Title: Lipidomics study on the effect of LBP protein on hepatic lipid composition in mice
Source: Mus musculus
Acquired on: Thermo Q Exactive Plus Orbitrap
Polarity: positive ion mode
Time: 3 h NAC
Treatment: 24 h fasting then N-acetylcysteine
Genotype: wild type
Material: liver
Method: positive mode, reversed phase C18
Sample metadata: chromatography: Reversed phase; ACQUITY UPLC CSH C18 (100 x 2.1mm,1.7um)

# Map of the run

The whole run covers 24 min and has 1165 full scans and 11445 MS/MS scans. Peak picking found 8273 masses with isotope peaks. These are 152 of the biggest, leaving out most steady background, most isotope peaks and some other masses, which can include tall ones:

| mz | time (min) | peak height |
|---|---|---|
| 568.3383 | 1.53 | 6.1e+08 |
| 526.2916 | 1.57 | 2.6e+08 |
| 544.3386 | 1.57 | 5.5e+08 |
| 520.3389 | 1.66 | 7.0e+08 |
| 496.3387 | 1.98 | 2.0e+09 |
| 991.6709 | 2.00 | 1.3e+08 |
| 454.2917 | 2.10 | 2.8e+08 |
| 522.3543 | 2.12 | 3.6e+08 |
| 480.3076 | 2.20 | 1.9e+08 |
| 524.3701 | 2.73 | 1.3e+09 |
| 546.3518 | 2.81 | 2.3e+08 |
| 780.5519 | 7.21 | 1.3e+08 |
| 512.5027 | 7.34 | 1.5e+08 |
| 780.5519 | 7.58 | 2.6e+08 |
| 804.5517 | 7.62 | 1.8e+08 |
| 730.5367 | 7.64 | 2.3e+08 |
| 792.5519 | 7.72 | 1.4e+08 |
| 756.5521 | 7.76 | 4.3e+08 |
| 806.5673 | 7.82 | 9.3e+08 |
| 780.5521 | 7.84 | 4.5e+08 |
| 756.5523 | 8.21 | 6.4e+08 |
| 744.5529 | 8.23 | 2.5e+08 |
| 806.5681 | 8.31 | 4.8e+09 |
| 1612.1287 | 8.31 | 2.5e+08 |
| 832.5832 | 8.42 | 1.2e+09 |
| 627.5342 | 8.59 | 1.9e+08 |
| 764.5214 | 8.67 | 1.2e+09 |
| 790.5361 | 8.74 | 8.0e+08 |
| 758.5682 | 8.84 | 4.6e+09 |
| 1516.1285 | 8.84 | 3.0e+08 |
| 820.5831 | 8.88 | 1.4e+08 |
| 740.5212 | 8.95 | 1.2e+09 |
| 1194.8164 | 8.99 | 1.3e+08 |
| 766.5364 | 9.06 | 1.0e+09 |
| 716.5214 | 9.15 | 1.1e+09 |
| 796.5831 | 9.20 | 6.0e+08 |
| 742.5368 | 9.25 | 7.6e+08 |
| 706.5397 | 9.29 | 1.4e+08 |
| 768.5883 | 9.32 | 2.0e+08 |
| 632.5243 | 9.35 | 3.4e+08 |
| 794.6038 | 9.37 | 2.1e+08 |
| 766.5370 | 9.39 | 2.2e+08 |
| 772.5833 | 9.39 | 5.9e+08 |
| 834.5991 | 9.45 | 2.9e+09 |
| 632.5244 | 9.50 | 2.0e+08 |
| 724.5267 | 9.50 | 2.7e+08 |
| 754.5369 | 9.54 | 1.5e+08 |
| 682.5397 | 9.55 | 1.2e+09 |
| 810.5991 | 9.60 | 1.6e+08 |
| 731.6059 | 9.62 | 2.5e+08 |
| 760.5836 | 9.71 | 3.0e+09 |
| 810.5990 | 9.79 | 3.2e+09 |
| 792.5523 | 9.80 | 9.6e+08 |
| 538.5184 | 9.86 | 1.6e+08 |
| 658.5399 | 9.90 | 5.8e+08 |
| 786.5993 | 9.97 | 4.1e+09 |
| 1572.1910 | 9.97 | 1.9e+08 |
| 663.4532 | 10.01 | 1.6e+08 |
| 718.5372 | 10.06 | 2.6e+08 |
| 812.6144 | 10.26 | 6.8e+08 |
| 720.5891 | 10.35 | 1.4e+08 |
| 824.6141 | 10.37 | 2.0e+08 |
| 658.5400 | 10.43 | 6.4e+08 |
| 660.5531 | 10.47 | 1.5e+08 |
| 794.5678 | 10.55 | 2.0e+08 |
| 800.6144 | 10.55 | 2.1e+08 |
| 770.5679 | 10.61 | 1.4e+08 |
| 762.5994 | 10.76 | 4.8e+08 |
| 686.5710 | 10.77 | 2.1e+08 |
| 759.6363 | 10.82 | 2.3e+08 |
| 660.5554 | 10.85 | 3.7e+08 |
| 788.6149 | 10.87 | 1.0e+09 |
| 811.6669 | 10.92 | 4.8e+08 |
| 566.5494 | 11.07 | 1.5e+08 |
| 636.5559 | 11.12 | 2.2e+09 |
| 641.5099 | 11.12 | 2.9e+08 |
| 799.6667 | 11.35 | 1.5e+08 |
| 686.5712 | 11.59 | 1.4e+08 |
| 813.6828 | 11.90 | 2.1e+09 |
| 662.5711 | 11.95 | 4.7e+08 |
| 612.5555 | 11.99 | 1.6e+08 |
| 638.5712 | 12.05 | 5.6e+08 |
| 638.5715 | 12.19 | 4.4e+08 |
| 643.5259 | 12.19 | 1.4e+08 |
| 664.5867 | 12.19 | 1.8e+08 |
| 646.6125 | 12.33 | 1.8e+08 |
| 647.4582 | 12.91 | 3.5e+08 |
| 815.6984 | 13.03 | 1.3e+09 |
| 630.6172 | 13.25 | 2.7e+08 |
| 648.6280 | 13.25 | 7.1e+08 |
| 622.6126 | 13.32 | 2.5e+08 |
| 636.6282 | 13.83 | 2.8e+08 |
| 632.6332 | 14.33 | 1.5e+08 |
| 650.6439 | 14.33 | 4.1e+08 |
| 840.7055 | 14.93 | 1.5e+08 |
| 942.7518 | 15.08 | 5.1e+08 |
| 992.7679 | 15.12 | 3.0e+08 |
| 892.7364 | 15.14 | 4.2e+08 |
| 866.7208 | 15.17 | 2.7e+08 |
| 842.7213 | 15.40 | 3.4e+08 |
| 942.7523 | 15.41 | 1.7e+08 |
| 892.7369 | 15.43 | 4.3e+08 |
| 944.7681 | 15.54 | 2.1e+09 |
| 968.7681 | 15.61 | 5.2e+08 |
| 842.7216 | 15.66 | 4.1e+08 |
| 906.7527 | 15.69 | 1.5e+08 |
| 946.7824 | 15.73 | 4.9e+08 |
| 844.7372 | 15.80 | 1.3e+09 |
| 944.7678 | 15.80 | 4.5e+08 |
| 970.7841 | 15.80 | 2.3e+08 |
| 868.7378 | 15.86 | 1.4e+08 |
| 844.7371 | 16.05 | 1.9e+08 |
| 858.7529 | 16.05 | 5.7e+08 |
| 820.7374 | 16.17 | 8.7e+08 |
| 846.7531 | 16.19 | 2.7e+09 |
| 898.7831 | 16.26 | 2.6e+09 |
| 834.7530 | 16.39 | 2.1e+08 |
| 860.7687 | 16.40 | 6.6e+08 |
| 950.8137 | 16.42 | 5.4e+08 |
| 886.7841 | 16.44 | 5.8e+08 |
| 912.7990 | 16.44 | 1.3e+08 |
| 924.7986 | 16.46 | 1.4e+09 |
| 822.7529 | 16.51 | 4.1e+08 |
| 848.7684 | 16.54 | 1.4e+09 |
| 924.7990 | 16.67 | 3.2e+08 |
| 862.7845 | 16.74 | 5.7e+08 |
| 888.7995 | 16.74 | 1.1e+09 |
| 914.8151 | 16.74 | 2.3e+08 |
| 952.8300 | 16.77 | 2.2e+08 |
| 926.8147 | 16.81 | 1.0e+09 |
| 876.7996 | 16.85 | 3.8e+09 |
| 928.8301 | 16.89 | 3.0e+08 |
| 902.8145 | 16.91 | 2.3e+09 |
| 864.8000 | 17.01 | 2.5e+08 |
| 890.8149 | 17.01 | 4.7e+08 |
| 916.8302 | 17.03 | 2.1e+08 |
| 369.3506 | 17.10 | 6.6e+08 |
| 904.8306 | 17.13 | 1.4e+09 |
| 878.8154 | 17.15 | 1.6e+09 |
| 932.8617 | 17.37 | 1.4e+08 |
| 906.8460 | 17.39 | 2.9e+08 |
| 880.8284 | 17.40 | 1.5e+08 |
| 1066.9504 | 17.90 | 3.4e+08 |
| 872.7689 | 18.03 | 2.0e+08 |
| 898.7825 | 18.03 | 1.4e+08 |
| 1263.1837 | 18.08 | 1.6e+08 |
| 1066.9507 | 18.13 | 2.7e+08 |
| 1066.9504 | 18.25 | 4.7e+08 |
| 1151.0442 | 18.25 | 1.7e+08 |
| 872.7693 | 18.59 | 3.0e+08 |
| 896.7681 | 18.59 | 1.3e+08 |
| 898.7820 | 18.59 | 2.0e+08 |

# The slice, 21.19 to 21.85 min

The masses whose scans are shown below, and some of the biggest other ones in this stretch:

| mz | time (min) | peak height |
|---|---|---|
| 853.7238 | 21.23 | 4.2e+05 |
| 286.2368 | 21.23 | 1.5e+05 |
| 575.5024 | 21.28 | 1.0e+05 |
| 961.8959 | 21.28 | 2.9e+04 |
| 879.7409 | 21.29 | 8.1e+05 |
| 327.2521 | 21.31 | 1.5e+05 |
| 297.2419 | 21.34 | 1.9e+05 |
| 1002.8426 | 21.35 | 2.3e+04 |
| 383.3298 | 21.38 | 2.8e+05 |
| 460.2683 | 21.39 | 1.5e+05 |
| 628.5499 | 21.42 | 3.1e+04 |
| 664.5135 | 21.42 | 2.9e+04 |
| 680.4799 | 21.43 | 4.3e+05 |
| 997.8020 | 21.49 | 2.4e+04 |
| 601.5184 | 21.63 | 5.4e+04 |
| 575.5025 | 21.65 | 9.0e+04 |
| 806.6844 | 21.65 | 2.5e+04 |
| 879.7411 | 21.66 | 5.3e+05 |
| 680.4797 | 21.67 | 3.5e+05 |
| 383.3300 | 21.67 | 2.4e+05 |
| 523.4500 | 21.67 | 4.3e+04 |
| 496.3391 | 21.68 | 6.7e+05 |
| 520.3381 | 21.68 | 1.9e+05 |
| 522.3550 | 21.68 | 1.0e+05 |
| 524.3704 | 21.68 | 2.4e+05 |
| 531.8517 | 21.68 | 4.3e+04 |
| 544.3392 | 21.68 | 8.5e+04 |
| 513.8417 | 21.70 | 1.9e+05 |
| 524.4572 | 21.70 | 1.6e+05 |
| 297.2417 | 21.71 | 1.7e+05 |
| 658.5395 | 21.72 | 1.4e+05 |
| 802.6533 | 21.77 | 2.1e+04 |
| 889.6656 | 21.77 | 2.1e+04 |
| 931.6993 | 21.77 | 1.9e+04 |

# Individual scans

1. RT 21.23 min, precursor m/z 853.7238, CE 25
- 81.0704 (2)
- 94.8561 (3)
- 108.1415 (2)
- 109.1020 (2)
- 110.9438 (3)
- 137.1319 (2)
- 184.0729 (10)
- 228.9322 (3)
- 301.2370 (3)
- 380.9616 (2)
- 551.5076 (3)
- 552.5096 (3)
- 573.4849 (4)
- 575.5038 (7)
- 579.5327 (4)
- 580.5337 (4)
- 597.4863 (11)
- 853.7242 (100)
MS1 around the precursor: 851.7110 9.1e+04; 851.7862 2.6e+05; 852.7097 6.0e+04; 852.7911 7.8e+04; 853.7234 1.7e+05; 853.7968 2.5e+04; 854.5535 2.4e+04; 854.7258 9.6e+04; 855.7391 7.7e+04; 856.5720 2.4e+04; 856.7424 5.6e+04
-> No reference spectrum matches. No formula scored well. Small ions: 109.1020 C8H13+, 81.0704 C6H9+.

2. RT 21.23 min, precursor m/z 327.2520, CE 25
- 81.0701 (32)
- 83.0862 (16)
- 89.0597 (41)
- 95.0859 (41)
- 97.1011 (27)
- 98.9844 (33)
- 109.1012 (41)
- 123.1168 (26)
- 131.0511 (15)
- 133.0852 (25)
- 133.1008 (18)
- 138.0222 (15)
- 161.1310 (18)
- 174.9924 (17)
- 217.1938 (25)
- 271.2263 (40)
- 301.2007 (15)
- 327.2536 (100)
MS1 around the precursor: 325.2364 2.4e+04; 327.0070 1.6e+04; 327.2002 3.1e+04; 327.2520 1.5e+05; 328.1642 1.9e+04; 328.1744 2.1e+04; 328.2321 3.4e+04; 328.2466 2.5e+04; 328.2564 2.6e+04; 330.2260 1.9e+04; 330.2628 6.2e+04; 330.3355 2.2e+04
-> Best ion formula, uncertain: C19H35O4+. (p = 0.81).
Assigned peaks:
  81.0701 C6H9+
  83.0862 C6H11+
  95.0859 C7H11+
  97.1011 C7H13+
  109.1012 C8H13+
  123.1168 C9H15+
  133.1008 C10H13+
  271.2263 C16H31O3+ (loss of C3H4O)
  327.2536 C19H35O4+ precursor

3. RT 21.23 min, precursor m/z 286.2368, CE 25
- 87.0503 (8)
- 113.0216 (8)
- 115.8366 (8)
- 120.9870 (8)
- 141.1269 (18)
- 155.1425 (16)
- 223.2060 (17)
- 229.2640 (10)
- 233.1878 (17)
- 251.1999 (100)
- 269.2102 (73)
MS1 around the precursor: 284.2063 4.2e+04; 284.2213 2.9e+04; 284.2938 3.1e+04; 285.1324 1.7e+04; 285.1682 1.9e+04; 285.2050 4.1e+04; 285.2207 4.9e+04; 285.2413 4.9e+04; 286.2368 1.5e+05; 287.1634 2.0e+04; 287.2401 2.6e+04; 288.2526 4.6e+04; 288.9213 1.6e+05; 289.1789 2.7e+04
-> The ion is C16H32NO3+. A better scan would help confirm this.

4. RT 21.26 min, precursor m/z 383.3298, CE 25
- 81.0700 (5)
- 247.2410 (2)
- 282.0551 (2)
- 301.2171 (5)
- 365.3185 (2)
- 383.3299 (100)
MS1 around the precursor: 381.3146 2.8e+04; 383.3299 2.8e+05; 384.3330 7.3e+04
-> Best ion formula, uncertain: C27H43O+.

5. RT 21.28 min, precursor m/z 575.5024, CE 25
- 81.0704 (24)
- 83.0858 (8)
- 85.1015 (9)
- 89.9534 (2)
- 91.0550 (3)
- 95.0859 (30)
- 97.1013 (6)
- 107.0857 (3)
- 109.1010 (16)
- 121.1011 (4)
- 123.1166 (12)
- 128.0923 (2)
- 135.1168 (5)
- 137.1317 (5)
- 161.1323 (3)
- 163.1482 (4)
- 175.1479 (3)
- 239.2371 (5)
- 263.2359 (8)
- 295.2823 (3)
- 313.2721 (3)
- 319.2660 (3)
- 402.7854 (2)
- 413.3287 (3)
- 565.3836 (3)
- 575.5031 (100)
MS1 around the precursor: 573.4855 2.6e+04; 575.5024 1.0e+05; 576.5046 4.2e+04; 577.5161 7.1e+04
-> C37H67O4+; most likely C37H68O5 as [M+H-H2O]+. No structure assigned. (p = 0.89). Likely class: Glycerolipids. A better scan would help confirm this.
Assigned peaks:
  81.0704 C6H9+
  83.0858 C6H11+
  85.1015 C6H13+
  91.0550 C7H7+
  95.0859 C7H11+
  97.1013 C7H13+
  107.0857 C8H11+
  109.1010 C8H13+
  121.1011 C9H13+
  123.1166 C9H15+
  135.1168 C10H15+
  161.1323 C12H17+
  163.1482 C12H19+
  175.1479 C13H19+
  239.2371 C16H31O+
  575.5031 C37H67O4+ precursor

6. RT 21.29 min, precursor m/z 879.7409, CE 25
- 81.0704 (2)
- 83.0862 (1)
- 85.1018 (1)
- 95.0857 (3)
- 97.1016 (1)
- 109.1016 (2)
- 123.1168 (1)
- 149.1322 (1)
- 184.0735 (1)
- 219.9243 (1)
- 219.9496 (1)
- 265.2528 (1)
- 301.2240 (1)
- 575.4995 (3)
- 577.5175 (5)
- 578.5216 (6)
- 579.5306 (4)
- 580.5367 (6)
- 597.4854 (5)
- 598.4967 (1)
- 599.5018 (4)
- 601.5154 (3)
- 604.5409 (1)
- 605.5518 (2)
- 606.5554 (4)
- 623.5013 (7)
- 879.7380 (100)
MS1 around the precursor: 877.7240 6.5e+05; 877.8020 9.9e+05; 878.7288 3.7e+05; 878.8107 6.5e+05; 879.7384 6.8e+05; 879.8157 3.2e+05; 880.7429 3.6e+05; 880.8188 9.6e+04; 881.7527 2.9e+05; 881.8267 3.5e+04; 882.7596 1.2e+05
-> C55H100NaO6+; most likely C55H100O6 as [M+Na]+. No structure assigned. A better scan would help confirm this. (p = 0.90).
Assigned peaks:
  81.0704 C6H9+
  83.0862 C6H11+
  85.1018 C6H13+
  95.0857 C7H11+
  97.1016 C7H13+
  109.1016 C8H13+
  123.1168 C9H15+
  149.1322 C11H17+
  265.2528 C18H33O+
  575.4995 C35H68NaO4+
  577.5175 C35H70NaO4+
  597.4854 C37H66NaO4+
  599.5018 C37H68NaO4+
  601.5154 C37H70NaO4+
  623.5013 C39H68NaO4+
  879.7380 C55H100NaO6+ precursor

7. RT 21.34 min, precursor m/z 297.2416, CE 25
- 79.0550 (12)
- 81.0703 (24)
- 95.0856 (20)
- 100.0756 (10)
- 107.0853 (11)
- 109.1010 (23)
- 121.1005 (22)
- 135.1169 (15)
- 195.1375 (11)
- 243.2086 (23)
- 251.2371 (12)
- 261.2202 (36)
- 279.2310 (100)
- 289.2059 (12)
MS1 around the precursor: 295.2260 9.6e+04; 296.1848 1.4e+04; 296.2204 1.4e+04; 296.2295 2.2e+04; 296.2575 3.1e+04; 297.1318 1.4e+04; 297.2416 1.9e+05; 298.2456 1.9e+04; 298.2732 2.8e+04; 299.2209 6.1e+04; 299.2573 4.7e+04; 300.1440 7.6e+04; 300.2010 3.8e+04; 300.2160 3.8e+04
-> The ion is C18H33O3+. A better scan would help confirm this.

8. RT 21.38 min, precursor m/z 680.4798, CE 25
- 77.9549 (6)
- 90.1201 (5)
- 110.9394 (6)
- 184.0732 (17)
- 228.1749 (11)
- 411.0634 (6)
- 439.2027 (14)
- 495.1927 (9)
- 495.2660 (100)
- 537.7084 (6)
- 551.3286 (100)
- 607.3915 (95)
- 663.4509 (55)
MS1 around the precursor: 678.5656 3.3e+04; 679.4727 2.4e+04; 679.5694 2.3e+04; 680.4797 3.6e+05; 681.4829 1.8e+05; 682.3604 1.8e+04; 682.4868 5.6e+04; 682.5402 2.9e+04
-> [M+NH4]+ of C42H63O4P; probably Tris(2,4-di-tert-butylphenyl)phosphate, CC(C)(C)c1ccc(OP(=O)(Oc2ccc(C(C)(C)C)cc2C(C)(C)C)Oc2ccc(C(C)(C)C)cc2C(C)(C)C)c(C(C)(C)C)c1 or a near isomer. (p = 0.75). Likely class: Organic phosphoric acids and derivatives.
Possible structures for C42H63O4P [M+NH4]+ (probability):
  0.36 Tris(2,4-di-tert-butylphenyl)phosphate, CC(C)(C)c1ccc(OP(=O)(Oc2ccc(C(C)(C)C)cc2C(C)(C)C)Oc2ccc(C(C)(C)C)cc2C(C)(C)C)c(C(C)(C)C)c1
  0.04 tris(3,5-ditert-butylphenyl) phosphate, CC(C)(C)c1cc(OP(=O)(Oc2cc(C(C)(C)C)cc(C(C)(C)C)c2)Oc2cc(C(C)(C)C)cc(C(C)(C)C)c2)cc(C(C)(C)C)c1
  0.60 other
Assigned peaks:
  184.0732 C5H15NO4P+
  228.1749 C16H22N+
  439.2027 C26H32O4P+
  495.2660 C30H40O4P+
  551.3286 C34H48O4P+
  607.3915 C38H56O4P+ (loss of C4H11N)

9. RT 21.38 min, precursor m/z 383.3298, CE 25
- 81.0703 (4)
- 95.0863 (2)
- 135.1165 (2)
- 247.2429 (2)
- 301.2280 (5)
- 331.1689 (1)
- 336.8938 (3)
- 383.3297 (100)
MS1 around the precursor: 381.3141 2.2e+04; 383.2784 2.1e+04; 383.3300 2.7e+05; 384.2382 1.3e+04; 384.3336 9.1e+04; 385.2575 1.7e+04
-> Best ion formula, uncertain: C27H43O+. A better scan would help confirm this. (p = 0.87).
Possible structures (probability):
  0.31 3,5-cholestadien-7-one, CC(C)CCCC(C)C1CCC2C3C(=O)C=C4C=CCCC4(C)C3CCC12C as [M+H]+
  0.10 CC(C)CCCC(C)C1CCC2C3C(C=O)=C4C=CCCC4(C)C3CCC12C as [M+H]+
  0.07 7-Oxocholesterol, CC(C)CCCC(C)C1CCC2C3C(=O)C=C4CC(O)CCC4(C)C3CCC12C as [M+H-H2O]+
  0.52 other
Assigned peaks:
  81.0703 C6H9+
  95.0863 C7H11+
  135.1165 C10H15+
  247.2429 C18H31+
  383.3297 C27H43O+ precursor

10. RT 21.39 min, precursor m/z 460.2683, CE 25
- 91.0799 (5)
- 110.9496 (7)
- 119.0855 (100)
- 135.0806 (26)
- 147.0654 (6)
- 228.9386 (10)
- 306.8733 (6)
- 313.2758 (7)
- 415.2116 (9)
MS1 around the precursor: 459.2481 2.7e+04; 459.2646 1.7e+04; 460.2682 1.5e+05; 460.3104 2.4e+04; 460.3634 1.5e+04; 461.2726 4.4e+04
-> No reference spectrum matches. Candidate ion formulas, none certain: C26H38NO6+ 0.80. Assuming C26H38NO6+: fragment formulas: 415.2116 C24H31O6+, 147.0654 C6H11O4+, 135.0806 C9H11O+, 119.0855 C9H11+.

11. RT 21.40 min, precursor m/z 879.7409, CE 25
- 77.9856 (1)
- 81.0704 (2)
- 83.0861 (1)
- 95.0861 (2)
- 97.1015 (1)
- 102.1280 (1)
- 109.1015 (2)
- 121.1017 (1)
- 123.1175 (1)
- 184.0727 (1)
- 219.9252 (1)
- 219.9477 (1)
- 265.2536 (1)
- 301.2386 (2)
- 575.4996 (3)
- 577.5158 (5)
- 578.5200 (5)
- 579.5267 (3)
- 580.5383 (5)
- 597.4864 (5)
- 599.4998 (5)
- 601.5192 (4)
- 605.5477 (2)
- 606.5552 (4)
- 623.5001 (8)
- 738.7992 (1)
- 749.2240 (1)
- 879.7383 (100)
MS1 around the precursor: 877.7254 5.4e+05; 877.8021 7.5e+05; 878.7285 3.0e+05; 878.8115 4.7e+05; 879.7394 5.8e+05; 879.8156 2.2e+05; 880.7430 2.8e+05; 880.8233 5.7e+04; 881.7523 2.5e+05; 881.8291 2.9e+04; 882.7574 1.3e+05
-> C55H100NaO6+; most likely C55H100O6 as [M+Na]+. No structure assigned. (p = 0.90). Likely class: Glycerolipids. A better scan would help confirm this.
Assigned peaks:
  81.0704 C6H9+
  83.0861 C6H11+
  95.0861 C7H11+
  97.1015 C7H13+
  109.1015 C8H13+
  121.1017 C9H13+
  123.1175 C9H15+
  265.2536 C18H33O+
  301.2386 C17H33O4+
  575.4996 C35H68NaO4+
  577.5158 C35H70NaO4+
  599.4998 C37H68NaO4+
  605.5477 C37H74NaO4+
  623.5001 C39H68NaO4+
  879.7383 C55H100NaO6+ precursor

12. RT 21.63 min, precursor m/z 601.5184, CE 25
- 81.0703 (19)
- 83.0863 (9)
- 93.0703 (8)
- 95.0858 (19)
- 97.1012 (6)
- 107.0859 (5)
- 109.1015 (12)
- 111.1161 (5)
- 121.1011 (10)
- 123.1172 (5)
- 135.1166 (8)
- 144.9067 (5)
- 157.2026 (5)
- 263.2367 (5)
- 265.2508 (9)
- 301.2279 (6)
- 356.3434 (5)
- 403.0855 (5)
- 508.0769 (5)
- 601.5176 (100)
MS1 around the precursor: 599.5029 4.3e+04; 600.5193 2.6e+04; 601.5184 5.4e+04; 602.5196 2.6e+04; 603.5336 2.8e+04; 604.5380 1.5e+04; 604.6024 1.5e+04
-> C39H69O4+; most likely C39H70O5 as [M+H-H2O]+. No structure assigned. (p = 0.90).
Assigned peaks:
  81.0703 C6H9+
  83.0863 C6H11+
  93.0703 C7H9+
  95.0858 C7H11+
  97.1012 C7H13+
  107.0859 C8H11+
  109.1015 C8H13+
  111.1161 C8H15+
  121.1011 C9H13+
  123.1172 C9H15+
  135.1166 C10H15+
  263.2367 C18H31O+
  356.3434 C26H44+•
  601.5176 C39H69O4+ precursor

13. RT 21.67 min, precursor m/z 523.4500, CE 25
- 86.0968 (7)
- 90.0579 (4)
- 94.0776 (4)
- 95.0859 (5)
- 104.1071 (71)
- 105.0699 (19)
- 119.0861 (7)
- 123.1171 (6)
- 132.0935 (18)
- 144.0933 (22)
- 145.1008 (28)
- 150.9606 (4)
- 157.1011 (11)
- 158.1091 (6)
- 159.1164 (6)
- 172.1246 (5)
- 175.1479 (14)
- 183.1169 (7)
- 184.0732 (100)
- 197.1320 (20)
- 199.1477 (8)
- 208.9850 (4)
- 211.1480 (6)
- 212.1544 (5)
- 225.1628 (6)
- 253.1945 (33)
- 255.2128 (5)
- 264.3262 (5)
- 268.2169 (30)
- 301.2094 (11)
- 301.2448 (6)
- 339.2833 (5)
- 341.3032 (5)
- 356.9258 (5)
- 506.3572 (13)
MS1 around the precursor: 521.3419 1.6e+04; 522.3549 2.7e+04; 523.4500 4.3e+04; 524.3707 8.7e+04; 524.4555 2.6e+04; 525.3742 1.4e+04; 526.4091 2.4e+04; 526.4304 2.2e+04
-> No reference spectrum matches. No formula scored well. Small ions: 157.1011 C12H13+, 145.1008 C11H13+, 123.1171 C9H15+, 119.0861 C9H11+, 105.0699 C8H9+, 104.1071 C5H14NO+, 86.0968 C5H12N+. Possible markers: 104.1071 (choline).

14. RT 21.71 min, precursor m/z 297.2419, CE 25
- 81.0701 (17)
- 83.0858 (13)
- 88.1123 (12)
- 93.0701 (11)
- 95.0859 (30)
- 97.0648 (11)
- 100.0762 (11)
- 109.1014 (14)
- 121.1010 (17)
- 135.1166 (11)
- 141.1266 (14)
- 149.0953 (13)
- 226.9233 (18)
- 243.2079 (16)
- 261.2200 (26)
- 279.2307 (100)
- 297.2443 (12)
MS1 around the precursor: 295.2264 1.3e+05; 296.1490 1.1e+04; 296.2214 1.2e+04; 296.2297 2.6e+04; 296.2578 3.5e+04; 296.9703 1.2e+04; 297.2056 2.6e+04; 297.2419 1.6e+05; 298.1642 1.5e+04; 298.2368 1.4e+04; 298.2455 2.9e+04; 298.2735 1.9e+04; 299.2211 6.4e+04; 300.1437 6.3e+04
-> The ion is C18H33O3+. A better scan would help confirm this.

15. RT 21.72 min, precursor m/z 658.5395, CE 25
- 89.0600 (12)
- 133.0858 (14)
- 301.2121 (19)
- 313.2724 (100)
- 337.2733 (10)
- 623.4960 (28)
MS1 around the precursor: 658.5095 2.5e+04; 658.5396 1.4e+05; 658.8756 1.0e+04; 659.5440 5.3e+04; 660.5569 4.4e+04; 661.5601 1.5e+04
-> The ion is C41H72NO5+. A better scan would help confirm this.

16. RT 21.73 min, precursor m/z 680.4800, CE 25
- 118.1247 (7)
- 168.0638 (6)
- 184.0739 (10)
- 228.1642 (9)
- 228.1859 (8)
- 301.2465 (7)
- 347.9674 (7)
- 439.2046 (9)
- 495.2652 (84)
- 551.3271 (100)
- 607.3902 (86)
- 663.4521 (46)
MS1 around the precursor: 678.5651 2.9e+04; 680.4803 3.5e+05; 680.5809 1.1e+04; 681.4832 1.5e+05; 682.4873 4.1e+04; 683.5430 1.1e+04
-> [M+NH4]+ of C42H63O4P; probably Tris(2,4-di-tert-butylphenyl)phosphate, CC(C)(C)c1ccc(OP(=O)(Oc2ccc(C(C)(C)C)cc2C(C)(C)C)Oc2ccc(C(C)(C)C)cc2C(C)(C)C)c(C(C)(C)C)c1 or a near isomer. (p = 0.75). Likely class: Organic phosphoric acids and derivatives.
Possible structures for C42H63O4P [M+NH4]+ (probability):
  0.36 Tris(2,4-di-tert-butylphenyl)phosphate, CC(C)(C)c1ccc(OP(=O)(Oc2ccc(C(C)(C)C)cc2C(C)(C)C)Oc2ccc(C(C)(C)C)cc2C(C)(C)C)c(C(C)(C)C)c1
  0.04 tris(3,5-ditert-butylphenyl) phosphate, CC(C)(C)c1cc(OP(=O)(Oc2cc(C(C)(C)C)cc(C(C)(C)C)c2)Oc2cc(C(C)(C)C)cc(C(C)(C)C)c2)cc(C(C)(C)C)c1
  0.60 other
Assigned peaks:
  184.0739 C5H15NO4P+
  439.2046 C26H32O4P+
  495.2652 C30H40O4P+
  551.3271 C34H48O4P+
  607.3902 C38H56O4P+ (loss of C4H11N)
  663.4521 C42H64O4P+ (loss of NH3)

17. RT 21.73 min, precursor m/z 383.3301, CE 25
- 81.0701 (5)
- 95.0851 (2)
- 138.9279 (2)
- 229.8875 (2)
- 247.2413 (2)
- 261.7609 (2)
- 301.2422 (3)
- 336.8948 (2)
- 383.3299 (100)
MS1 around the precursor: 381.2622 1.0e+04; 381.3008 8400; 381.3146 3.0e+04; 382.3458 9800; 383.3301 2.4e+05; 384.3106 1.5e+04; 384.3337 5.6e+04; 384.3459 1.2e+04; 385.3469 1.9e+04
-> Best ion formula, uncertain: C27H43O+.

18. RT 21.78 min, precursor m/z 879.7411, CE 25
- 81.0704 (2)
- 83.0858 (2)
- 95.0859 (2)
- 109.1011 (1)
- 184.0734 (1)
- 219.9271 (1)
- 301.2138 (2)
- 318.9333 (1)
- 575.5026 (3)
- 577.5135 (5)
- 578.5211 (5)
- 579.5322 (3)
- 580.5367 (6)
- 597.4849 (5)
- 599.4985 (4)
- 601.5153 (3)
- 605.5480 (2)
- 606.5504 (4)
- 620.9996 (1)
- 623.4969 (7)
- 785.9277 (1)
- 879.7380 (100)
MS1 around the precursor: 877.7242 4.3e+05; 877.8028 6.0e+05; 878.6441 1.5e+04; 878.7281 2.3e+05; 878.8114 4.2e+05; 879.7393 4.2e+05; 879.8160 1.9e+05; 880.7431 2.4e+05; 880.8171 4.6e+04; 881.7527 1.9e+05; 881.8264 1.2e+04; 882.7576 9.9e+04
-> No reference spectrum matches. No formula scored well. Small ions: 109.1011 C8H13+, 95.0859 C7H11+, 83.0858 C6H11+, 81.0704 C6H9+.

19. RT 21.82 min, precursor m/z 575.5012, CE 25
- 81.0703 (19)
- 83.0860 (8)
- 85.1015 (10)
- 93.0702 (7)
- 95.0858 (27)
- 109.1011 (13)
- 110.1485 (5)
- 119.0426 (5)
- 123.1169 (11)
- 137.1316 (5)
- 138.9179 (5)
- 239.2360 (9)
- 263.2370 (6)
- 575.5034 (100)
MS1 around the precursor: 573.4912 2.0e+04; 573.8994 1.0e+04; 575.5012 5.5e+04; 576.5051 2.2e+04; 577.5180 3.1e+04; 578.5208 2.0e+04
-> Best ion formula, uncertain: C37H67O4+. The call may need more than this one scan. (p = 0.66).
Assigned peaks:
  81.0703 C6H9+
  83.0860 C6H11+
  85.1015 C6H13+
  93.0702 C7H9+
  95.0858 C7H11+
  109.1011 C8H13+
  123.1169 C9H15+
  263.2370 C18H31O+
  575.5034 C37H67O4+ precursor

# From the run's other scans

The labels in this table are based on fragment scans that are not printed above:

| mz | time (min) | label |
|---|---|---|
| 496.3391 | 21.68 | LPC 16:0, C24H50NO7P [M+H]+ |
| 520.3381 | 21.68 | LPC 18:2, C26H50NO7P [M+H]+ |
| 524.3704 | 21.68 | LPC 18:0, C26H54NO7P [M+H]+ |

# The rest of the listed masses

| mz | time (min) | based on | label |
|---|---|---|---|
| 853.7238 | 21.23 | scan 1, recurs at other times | no label (perhaps background, or a peak's tail) |
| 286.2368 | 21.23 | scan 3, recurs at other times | probably C16H32NO3+ (perhaps background, or a peak's tail) |
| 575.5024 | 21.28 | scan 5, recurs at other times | probably C37H68O5 [M+H-H2O]+ (perhaps background, or a peak's tail) |
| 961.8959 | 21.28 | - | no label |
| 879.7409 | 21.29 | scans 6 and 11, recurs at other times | probably C55H100O6 [M+Na]+ (perhaps background, or a peak's tail) |
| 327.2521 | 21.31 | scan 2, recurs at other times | tentatively C19H35O4+ (perhaps background, or a peak's tail) |
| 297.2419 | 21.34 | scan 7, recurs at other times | probably C18H33O3+ (perhaps background, or a peak's tail) |
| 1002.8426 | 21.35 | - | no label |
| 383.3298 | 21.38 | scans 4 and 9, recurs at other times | tentatively C27H43O+ (perhaps background, or a peak's tail) |
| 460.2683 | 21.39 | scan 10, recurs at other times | no label (perhaps background, or a peak's tail) |
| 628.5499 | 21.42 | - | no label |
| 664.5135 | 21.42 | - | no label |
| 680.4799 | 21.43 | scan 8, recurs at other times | likely Tris(2,4-di-tert-butylphenyl)phosphate or an isomer, C42H63O4P [M+NH4]+, usually a lab contaminant (perhaps background, or a peak's tail) |
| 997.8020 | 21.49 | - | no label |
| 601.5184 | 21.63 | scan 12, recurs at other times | probably C39H70O5 [M+H-H2O]+ (perhaps background, or a peak's tail) |
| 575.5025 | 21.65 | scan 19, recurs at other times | tentatively C37H67O4+ (perhaps background, or a peak's tail) |
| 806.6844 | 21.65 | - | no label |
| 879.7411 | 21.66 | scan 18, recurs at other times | no label (perhaps background, or a peak's tail) |
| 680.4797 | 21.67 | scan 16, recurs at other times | likely Tris(2,4-di-tert-butylphenyl)phosphate or an isomer, C42H63O4P [M+NH4]+, usually a lab contaminant (perhaps background, or a peak's tail) |
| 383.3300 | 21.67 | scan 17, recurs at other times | tentatively C27H43O+ (perhaps background, or a peak's tail) |
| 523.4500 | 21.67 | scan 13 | no label |
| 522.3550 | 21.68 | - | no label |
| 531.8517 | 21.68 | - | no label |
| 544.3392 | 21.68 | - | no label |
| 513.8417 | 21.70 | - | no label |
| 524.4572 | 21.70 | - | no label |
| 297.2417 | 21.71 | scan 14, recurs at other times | probably C18H33O3+ (perhaps background, or a peak's tail) |
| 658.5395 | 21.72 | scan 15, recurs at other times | probably C41H72NO5+ (perhaps background, or a peak's tail) |
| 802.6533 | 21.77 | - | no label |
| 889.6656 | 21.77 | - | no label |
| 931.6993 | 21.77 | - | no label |